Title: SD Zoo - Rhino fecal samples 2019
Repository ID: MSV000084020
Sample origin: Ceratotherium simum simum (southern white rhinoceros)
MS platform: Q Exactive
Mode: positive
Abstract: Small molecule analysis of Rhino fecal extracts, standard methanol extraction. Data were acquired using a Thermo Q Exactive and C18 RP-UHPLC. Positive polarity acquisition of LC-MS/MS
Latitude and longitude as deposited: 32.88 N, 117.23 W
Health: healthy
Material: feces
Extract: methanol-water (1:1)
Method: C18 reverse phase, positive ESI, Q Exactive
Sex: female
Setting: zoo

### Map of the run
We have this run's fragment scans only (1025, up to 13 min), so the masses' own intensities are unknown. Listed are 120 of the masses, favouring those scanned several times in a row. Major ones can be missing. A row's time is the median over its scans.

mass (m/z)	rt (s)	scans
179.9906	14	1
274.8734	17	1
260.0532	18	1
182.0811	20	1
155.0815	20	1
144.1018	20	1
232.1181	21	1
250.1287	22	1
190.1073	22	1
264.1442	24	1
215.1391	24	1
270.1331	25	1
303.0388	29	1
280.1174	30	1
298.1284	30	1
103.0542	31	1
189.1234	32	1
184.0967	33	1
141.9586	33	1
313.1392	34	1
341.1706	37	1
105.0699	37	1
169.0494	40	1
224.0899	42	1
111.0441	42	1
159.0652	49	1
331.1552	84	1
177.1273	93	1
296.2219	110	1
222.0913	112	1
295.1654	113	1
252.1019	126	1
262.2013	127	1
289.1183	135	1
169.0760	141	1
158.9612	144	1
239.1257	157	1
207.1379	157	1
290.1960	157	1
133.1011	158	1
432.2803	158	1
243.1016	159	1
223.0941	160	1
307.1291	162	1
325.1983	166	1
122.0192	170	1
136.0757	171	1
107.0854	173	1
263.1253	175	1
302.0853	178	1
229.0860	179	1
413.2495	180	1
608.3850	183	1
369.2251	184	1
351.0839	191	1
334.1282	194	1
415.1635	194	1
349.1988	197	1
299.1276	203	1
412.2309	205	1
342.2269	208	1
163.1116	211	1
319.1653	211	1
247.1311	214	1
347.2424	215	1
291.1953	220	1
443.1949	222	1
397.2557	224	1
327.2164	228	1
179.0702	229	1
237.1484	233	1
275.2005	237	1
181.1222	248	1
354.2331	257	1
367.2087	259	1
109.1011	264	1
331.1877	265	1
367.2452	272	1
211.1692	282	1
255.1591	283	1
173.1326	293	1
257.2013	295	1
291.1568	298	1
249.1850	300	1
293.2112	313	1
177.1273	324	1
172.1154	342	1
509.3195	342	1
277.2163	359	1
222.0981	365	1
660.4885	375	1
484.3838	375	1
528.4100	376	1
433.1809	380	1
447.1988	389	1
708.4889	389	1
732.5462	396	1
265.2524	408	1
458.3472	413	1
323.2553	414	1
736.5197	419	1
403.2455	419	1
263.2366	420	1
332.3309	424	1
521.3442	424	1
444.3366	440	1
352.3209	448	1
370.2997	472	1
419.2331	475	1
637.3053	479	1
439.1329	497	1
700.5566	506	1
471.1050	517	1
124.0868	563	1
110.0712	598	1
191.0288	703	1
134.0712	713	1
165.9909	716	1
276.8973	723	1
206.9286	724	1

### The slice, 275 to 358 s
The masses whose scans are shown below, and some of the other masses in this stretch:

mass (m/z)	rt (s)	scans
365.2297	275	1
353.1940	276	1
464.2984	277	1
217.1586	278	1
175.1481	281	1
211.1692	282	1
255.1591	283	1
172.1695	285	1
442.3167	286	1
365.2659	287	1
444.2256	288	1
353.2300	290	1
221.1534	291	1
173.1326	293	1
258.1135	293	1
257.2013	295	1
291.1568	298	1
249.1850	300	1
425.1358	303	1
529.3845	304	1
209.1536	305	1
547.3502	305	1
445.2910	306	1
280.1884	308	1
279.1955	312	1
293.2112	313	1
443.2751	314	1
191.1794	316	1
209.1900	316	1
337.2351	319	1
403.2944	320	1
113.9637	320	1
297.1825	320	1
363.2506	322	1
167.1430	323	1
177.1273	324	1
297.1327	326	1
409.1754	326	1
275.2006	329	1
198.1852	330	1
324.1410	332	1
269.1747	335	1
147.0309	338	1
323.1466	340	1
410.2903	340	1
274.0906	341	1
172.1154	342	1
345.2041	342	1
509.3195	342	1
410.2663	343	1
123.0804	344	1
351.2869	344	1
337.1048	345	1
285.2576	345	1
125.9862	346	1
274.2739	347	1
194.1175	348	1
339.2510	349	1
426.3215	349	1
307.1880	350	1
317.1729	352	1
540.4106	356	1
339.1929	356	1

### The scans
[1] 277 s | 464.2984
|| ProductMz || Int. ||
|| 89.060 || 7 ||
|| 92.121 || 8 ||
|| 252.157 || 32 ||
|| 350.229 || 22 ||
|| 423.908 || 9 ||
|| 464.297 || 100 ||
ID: Ion formula probably C24H43NNaO6+.
Assigned peaks: 252.157 C12H23NNaO3+; 350.229 C18H33NNaO4+; 464.297 C24H43NNaO6+ precursor

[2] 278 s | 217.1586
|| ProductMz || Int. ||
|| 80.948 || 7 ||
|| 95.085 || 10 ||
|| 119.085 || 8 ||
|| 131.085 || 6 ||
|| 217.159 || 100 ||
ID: The ion is C15H21O+.
Chance of each structure for C15H20O [M+H]+: CC1=CC2(C)CC3C=CCC13C(=O)C2(C)C 0.26; 11,11-dimethyltricyclo[7.2.2.02,8]trideca-6,12-dien-10-one, CC1(C)C(=O)C2C=CC1C1CCCC=CC21 0.05; CC1=CC2C(=O)CC1(C)C1CC3(CC3)CC21 0.05; C=C1C2C(=O)C3CC24CC(C)(C)CC4C13C 0.04; not listed 0.60
Assigned peaks: 95.085 C7H11+; 119.085 C9H11+ loss of C6H10O; 131.085 C10H11+ loss of C5H10O; 217.159 C15H21O+ precursor

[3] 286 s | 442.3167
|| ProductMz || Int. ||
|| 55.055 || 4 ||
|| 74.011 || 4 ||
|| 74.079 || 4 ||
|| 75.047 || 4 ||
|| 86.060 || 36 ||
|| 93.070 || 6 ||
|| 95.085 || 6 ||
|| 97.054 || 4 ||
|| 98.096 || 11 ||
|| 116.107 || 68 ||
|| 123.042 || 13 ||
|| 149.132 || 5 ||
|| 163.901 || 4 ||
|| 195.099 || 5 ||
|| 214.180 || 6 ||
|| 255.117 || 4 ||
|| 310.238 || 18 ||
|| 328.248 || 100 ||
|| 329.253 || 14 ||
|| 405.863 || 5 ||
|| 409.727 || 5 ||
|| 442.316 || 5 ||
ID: Ion formula probably C24H44NO6+. A better scan would help confirm this.
Assigned peaks: 55.055 C4H7+; 86.060 C4H8NO+; 93.070 C7H9+; 95.085 C7H11+; 98.096 C6H12N+; 116.107 C6H14NO+; 214.180 C12H24NO2+; 310.238 C18H32NO3+; 328.248 C18H34NO4+; 442.316 C24H44NO6+ precursor

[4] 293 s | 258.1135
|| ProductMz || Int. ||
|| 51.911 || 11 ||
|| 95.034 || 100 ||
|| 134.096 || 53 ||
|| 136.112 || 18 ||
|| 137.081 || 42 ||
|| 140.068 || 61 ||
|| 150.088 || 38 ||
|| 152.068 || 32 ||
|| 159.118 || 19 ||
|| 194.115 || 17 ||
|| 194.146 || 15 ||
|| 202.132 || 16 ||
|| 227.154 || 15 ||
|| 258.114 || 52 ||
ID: Small ions: 137.081 C5H13O4+, 136.112 C9H14N+, 134.096 C9H12N+. Tentative formulas, best first: C10H21NNaO3S+, score 0.10.

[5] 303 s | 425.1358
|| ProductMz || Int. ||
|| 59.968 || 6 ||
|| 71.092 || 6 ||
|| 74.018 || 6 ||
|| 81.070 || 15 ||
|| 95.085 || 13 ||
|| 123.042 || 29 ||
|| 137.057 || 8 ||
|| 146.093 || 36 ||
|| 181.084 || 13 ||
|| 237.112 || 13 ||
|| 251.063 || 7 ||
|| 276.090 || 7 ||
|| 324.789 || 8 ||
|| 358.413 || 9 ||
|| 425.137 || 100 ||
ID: Small ions: 146.093 C5H12N3O2+, 95.085 C7H11+, 81.070 C6H9+.

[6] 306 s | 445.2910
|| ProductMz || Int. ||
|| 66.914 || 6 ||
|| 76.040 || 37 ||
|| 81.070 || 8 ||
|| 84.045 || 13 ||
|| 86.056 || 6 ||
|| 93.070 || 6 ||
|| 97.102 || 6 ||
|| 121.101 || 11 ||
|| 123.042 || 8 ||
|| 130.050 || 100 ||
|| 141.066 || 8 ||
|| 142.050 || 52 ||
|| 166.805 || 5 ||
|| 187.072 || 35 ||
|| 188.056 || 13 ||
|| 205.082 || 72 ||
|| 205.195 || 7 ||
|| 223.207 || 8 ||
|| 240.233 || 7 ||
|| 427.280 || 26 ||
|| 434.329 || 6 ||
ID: Ion C22H41N2O7+, likely [M+H]+ of C22H40N2O7; structure open. Class: Carboxylic acids and derivatives.
Assigned peaks: 76.040 C2H6NO2+; 81.070 C6H9+; 84.045 C4H6NO+; 93.070 C7H9+; 97.102 C7H13+; 121.101 C9H13+; 130.050 C5H8NO3+; 141.066 C6H9N2O2+; 142.050 C6H8NO3+; 187.072 C7H11N2O4+; 188.056 C7H10NO5+; 205.082 C7H13N2O5+; 205.195 C15H25+; 223.207 C15H27O+; 427.280 C22H39N2O6+ loss of H2O

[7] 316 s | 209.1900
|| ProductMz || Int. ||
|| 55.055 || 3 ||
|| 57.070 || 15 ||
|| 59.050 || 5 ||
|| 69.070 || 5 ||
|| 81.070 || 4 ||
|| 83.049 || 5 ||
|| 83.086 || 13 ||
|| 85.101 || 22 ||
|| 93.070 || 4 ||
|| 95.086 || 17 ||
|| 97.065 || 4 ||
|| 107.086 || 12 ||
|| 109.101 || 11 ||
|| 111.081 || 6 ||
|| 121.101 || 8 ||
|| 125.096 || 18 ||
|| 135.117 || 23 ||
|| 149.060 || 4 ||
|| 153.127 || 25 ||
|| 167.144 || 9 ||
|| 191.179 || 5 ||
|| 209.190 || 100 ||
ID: The ion is C14H25O+.
Assigned peaks: 55.055 C4H7+; 57.070 C4H9+; 59.050 C3H7O+; 69.070 C5H9+; 81.070 C6H9+; 83.049 C5H7O+; 83.086 C6H11+; 85.101 C6H13+; 93.070 C7H9+; 95.086 C7H11+; 97.065 C6H9O+; 107.086 C8H11+; 109.101 C8H13+; 111.081 C7H11O+ loss of C7H14; 121.101 C9H13+ loss of C5H12O; 125.096 C8H13O+ loss of C6H12; 135.117 C10H15+ loss of C4H10O; 153.127 C10H17O+ loss of C4H8; 167.144 C11H19O+ loss of C3H6; 191.179 C14H23+ loss of H2O; 209.190 C14H25O+ precursor

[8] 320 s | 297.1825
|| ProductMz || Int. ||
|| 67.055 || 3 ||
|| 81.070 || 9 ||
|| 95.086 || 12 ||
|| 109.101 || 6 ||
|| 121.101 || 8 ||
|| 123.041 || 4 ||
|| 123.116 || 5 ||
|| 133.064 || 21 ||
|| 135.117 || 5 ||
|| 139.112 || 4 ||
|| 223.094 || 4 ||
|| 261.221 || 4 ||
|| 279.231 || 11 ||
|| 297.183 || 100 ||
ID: The ion is C18H26NaO2+. Another ion of the same compound would help confirm this.
Assigned peaks: 67.055 C5H7+; 81.070 C6H9+; 95.086 C7H11+; 109.101 C8H13+; 121.101 C9H13+; 123.041 C5H8NaO2+; 123.116 C9H15+; 133.064 C9H9O+; 135.117 C10H15+; 139.112 C9H15O+; 297.183 C18H26NaO2+ precursor

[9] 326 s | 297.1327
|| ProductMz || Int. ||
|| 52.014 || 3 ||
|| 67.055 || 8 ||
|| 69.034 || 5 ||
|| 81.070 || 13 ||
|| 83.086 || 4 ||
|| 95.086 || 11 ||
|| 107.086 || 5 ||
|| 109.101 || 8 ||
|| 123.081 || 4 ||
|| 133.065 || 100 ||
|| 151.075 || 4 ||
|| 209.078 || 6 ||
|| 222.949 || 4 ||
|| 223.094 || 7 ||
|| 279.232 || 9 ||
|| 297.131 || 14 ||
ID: The ion is C15H21O6+.
Assigned peaks: 67.055 C5H7+; 69.034 C4H5O+; 81.070 C6H9+; 83.086 C6H11+; 95.086 C7H11+; 107.086 C8H11+; 109.101 C8H13+; 133.065 C9H9O+; 151.075 C9H11O2+; 297.131 C15H21O6+ precursor

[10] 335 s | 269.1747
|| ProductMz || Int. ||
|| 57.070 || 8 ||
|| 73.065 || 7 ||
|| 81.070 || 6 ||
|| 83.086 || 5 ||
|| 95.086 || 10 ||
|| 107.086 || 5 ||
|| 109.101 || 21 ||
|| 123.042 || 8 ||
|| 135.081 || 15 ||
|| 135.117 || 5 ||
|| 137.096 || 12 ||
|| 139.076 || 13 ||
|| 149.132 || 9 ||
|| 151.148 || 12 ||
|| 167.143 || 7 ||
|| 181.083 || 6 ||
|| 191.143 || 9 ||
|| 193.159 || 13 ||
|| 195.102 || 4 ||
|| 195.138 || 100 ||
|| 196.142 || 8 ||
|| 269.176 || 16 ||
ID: Ion C15H25O4+, likely [M+H]+ of C15H24O4; structure open.
Assigned peaks: 57.070 C4H9+; 73.065 C4H9O+; 81.070 C6H9+; 83.086 C6H11+; 95.086 C7H11+; 107.086 C8H11+; 109.101 C8H13+; 135.081 C9H11O+; 135.117 C10H15+; 137.096 C9H13O+; 139.076 C8H11O2+; 149.132 C11H17+; 151.148 C11H19+; 167.143 C11H19O+; 191.143 C13H19O+ loss of C2H6O3; 193.159 C13H21O+ loss of C2H4O3; 195.102 C11H15O3+ loss of C4H10O; 195.138 C12H19O2+ loss of C3H6O2; 269.176 C15H25O4+ precursor

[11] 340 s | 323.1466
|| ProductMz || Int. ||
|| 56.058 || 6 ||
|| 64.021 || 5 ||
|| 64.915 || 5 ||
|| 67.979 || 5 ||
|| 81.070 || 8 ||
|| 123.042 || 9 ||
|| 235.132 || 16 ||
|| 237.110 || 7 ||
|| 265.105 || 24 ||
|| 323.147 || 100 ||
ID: Ion formula probably C15H24NaO6+.
Assigned peaks: 81.070 C6H9+; 123.042 C5H8NaO2+; 235.132 C14H19O3+; 237.110 C11H18NaO4+ loss of C4H6O2; 265.105 C12H18NaO5+ loss of C3H6O; 323.147 C15H24NaO6+ precursor

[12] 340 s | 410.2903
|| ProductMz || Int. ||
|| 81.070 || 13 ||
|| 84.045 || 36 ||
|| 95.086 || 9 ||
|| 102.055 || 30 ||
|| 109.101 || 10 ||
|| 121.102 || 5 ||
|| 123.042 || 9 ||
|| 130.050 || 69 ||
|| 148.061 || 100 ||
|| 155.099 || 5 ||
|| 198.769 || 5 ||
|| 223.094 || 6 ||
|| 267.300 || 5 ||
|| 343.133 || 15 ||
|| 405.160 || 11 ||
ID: Ion C23H40NO5+, likely [M+H]+ of C23H39NO5; structure open.
Assigned peaks: 81.070 C6H9+; 84.045 C4H6NO+; 95.086 C7H11+; 102.055 C4H8NO2+; 109.101 C8H13+; 121.102 C9H13+; 130.050 C5H8NO3+; 148.061 C5H10NO4+

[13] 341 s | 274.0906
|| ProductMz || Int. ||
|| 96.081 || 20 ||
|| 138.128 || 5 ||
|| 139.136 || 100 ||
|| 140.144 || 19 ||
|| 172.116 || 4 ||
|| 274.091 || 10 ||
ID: Small ions: 96.081 C6H10N+.

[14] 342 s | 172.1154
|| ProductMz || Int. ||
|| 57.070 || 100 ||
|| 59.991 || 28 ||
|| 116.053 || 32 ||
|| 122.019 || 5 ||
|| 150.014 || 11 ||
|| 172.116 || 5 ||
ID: Ion C9H18NS+, likely [M+H]+ of C9H17NS; structure open.
Chance of each structure for C9H17NS [M+H]+: 1-isothiocyanato-2,4,4-trimethylpentane, CC(CN=C=S)CC(C)(C)C 0.12; 1-isothiocyanatooctane, CCCCCCCCN=C=S 0.11; CC(C)CCCCCN=C=S (in silico) 0.09; 1-isothiocyanato-2-methylheptane, CCCCCC(C)CN=C=S 0.03; not listed 0.65
Assigned peaks: 57.070 C4H9+; 59.991 CH2NS+; 116.053 C5H10NS+ loss of C4H8; 172.116 C9H18NS+ precursor

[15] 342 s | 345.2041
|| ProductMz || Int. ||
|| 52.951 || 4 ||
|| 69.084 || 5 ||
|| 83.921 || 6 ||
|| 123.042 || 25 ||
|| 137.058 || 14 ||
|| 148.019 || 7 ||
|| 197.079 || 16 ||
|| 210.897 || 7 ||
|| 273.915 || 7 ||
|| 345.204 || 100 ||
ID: Ion formula probably C19H30NaO4+. A better scan would help confirm this.
Chance of each structure for C19H30O4 [M+Na]+: Rapanone, CCCCCCCCCCCCCC1=C(O)C(=O)C=C(O)C1=O 0.11; dodecyl 3,4-dihydroxybenzoate, CCCCCCCCCCCCOC(=O)c1ccc(O)c(O)c1 0.06; dodecyl 2,6-dihydroxybenzoate, CCCCCCCCCCCCOC(=O)c1c(O)cccc1O 0.05; decyl 3,4-dimethoxybenzoate, CCCCCCCCCCOC(=O)c1ccc(OC)c(OC)c1 0.04; O=C(O)CCCCCCCCCCCCc1ccc(O)c(O)c1 (in silico) 0.04; not listed 0.70
Assigned peaks: 123.042 C5H8NaO2+; 137.058 C6H10NaO2+; 197.079 C8H14NaO4+; 345.204 C19H30NaO4+ precursor

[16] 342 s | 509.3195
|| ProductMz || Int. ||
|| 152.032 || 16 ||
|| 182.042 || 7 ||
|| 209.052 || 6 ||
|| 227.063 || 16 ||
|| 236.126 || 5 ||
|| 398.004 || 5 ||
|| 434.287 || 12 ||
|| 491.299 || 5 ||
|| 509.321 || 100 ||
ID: Ion C25H46N2NaO7+, likely [M+Na]+ of C25H46N2O7; structure open.
Chance of each structure for C25H46N2O7 [M+Na]+: CCCCCCC(O)CCCCCCCCCCC(=O)NC(CCC(=O)NCC(=O)O)C(=O)O (in silico) 0.08; CCCCCCCCCCCCCCCC(O)CC(=O)NC(CCC(=O)O)C(=O)NCC(=O)O (in silico) 0.03; not listed 0.89
Assigned peaks: 152.032 C5H7NNaO3+; 182.042 C6H9NNaO4+; 227.063 C7H12N2NaO5+; 236.126 C11H19NNaO3+; 434.287 C23H41NNaO5+ loss of C2H5NO2; 509.321 C25H46N2NaO7+ precursor

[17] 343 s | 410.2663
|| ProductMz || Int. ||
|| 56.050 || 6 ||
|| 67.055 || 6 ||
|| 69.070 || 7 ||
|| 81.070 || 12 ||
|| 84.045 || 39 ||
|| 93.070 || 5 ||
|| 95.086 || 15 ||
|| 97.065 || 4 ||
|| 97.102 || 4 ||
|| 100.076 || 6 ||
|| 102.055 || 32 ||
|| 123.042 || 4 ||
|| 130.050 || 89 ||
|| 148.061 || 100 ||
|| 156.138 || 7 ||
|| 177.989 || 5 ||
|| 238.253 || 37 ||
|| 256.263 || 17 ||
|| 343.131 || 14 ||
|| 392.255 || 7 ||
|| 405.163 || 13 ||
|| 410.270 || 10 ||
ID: Ion formula probably C19H41NO6P+. A better scan would help confirm this.
Assigned peaks: 56.050 C3H6N+; 67.055 C5H7+; 69.070 C5H9+; 81.070 C6H9+; 84.045 C4H6NO+; 93.070 C7H9+; 95.086 C7H11+; 97.102 C7H13+; 100.076 C5H10NO+; 102.055 C4H8NO2+; 130.050 C5H8NO3+; 156.138 C9H18NO+; 238.253 C16H32N+; 256.263 C16H34NO+; 392.255 C19H39NO5P+ loss of H2O; 410.270 C19H41NO6P+ precursor

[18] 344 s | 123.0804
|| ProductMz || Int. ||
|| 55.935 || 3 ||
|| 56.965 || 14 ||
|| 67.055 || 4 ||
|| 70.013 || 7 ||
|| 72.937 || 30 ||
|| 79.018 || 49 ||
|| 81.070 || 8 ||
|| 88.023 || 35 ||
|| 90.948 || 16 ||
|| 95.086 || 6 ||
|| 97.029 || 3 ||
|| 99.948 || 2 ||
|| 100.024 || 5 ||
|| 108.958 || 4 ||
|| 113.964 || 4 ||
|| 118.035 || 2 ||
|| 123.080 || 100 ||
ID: Ion C8H11O+, likely [M+H]+ of C8H10O; structure open.

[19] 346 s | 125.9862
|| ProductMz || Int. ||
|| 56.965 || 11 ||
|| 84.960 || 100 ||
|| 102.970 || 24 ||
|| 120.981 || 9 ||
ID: Probably not a sample metabolite as such: calcium adduct ion, CaC3H4NO2+.

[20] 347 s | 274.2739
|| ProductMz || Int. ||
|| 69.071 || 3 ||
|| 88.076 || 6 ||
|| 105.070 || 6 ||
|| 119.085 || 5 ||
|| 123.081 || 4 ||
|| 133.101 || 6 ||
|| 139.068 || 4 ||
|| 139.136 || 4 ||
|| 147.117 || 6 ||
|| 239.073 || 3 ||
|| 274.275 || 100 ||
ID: The ion is C16H36NO2+.

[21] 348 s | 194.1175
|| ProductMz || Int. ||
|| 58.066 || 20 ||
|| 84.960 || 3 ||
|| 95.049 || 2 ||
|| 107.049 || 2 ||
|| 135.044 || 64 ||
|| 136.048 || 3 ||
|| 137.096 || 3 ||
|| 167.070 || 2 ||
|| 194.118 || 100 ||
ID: Tentatively (4-carboxyphenyl)methyl-trimethylazanium, C[N+](C)(C)Cc1ccc(C(=O)O)cc1 (C11H16NO2, [M]+).
Chance of each structure for C11H16NO2 [M]+: (4-carboxyphenyl)methyl-trimethylazanium, C[N+](C)(C)Cc1ccc(C(=O)O)cc1 0.56; (3-carboxyphenyl)methyl-trimethylazanium, C[N+](C)(C)Cc1cccc(C(=O)O)c1 0.06; not listed 0.38
Assigned peaks: 58.066 C3H8N+; 135.044 C8H7O2+ loss of C3H9N; 137.096 C9H13O+ loss of C2H3NO; 194.118 C11H16NO2+ precursor

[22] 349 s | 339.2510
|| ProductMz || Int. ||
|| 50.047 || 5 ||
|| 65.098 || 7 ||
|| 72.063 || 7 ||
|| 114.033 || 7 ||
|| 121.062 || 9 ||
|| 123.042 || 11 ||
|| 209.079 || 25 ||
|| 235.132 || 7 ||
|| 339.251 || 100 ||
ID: Ion formula probably C18H36NaO4+. A better scan would help confirm this.

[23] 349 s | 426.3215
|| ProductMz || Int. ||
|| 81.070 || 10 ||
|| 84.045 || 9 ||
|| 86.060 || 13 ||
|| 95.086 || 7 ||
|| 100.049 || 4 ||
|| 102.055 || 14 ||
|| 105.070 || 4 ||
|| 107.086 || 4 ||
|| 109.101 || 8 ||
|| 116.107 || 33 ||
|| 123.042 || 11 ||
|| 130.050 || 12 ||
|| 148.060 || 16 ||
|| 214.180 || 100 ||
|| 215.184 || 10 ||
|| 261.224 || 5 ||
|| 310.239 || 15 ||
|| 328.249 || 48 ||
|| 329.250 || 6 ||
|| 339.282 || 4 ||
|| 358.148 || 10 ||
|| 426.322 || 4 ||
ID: Tentative formulas, best first: C24H44NO5+, score 0.86. Under C24H44NO5+: fragments: 328.249 C18H34NO4+, 310.239 C18H32NO3+, 214.180 C12H24NO2+, 109.101 C8H13+, 95.086 C7H11+, 81.070 C6H9+.

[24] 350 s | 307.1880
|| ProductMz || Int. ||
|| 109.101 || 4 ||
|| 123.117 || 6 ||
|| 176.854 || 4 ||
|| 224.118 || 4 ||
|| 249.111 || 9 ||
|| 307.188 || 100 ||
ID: Ion formula probably C16H28NaO4+.
Assigned peaks: 109.101 C8H13+; 123.117 C9H15+; 249.111 C12H18NaO4+ loss of C4H10; 307.188 C16H28NaO4+ precursor

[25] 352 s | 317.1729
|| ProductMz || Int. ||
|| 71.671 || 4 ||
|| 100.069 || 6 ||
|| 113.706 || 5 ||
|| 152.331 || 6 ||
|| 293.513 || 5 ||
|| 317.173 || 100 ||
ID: Ion formula probably C17H26NaO4+. Another ion of the same compound would help confirm this.

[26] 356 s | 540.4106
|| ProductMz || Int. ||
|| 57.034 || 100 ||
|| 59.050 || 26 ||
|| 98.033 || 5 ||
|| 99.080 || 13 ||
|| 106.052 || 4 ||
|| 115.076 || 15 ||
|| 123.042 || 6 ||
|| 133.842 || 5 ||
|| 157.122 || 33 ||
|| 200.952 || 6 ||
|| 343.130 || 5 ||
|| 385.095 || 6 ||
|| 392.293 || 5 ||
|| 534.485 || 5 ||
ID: Ion C27H58NO9+, likely [M+NH4]+ of C27H54O9; structure open.
Chance of each structure for C27H54O9 [M+NH4]+: C=CCOCC(C)OCC(C)OCC(C)OCC(C)OCC(C)OCC(C)OCC(C)OCC(C)O (in silico) 0.19; C=CCOC(C)COC(C)COC(C)COC(C)COC(C)COC(C)COC(C)COC(C)CO (in silico) 0.03; not listed 0.78
Assigned peaks: 57.034 C3H5O+; 59.050 C3H7O+; 99.080 C6H11O+; 115.076 C6H11O2+; 157.122 C9H17O2+

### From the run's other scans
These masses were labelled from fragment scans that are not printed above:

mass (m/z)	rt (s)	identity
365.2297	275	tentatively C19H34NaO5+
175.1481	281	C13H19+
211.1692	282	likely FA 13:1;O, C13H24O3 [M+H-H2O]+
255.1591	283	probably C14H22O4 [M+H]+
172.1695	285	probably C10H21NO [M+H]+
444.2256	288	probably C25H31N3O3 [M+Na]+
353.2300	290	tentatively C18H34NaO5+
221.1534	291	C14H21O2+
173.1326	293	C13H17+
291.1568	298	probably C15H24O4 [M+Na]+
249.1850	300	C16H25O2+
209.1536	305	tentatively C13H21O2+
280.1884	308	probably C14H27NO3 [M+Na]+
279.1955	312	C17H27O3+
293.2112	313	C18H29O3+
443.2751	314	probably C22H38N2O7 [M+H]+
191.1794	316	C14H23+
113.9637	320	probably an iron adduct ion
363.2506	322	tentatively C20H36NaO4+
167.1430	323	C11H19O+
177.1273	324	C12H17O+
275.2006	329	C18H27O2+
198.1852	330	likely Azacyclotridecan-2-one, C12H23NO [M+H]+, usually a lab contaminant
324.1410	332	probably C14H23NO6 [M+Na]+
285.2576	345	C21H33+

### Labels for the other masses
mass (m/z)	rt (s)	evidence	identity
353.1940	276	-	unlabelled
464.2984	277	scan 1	tentatively C24H43NNaO6+
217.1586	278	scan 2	C15H21O+
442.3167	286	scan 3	tentatively C24H44NO6+
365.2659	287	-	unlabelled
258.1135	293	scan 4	unlabelled
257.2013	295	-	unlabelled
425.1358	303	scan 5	unlabelled
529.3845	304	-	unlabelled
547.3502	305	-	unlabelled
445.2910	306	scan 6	probably C22H40N2O7 [M+H]+
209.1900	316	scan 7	C14H25O+
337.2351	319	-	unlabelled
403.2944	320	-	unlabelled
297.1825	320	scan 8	probably C18H26NaO2+
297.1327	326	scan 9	C15H21O6+
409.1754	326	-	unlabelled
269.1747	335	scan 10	probably C15H24O4 [M+H]+
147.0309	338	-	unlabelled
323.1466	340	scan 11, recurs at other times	tentatively C15H24NaO6+ (perhaps background, or a peak's tail)
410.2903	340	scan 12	probably C23H39NO5 [M+H]+
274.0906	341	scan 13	unlabelled
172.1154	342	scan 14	probably C9H17NS [M+H]+
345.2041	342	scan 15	tentatively C19H30NaO4+
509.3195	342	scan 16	probably C25H46N2O7 [M+Na]+
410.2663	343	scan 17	tentatively C19H41NO6P+
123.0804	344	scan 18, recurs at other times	probably C8H10O [M+H]+ (perhaps background, or a peak's tail)
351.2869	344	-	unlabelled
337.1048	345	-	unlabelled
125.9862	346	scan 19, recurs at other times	probably a calcium adduct ion (perhaps background, or a peak's tail)
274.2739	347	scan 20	probably C16H36NO2+
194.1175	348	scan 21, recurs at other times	tentatively (4-carboxyphenyl)methyl-trimethylazanium, C11H16NO2 [M]+, usually a lab contaminant (perhaps background, or a peak's tail)
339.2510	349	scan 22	tentatively C18H36NaO4+
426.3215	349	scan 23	unlabelled
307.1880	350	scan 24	tentatively C16H28NaO4+
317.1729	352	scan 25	tentatively C17H26NaO4+
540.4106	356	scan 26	probably C27H54O9 [M+NH4]+
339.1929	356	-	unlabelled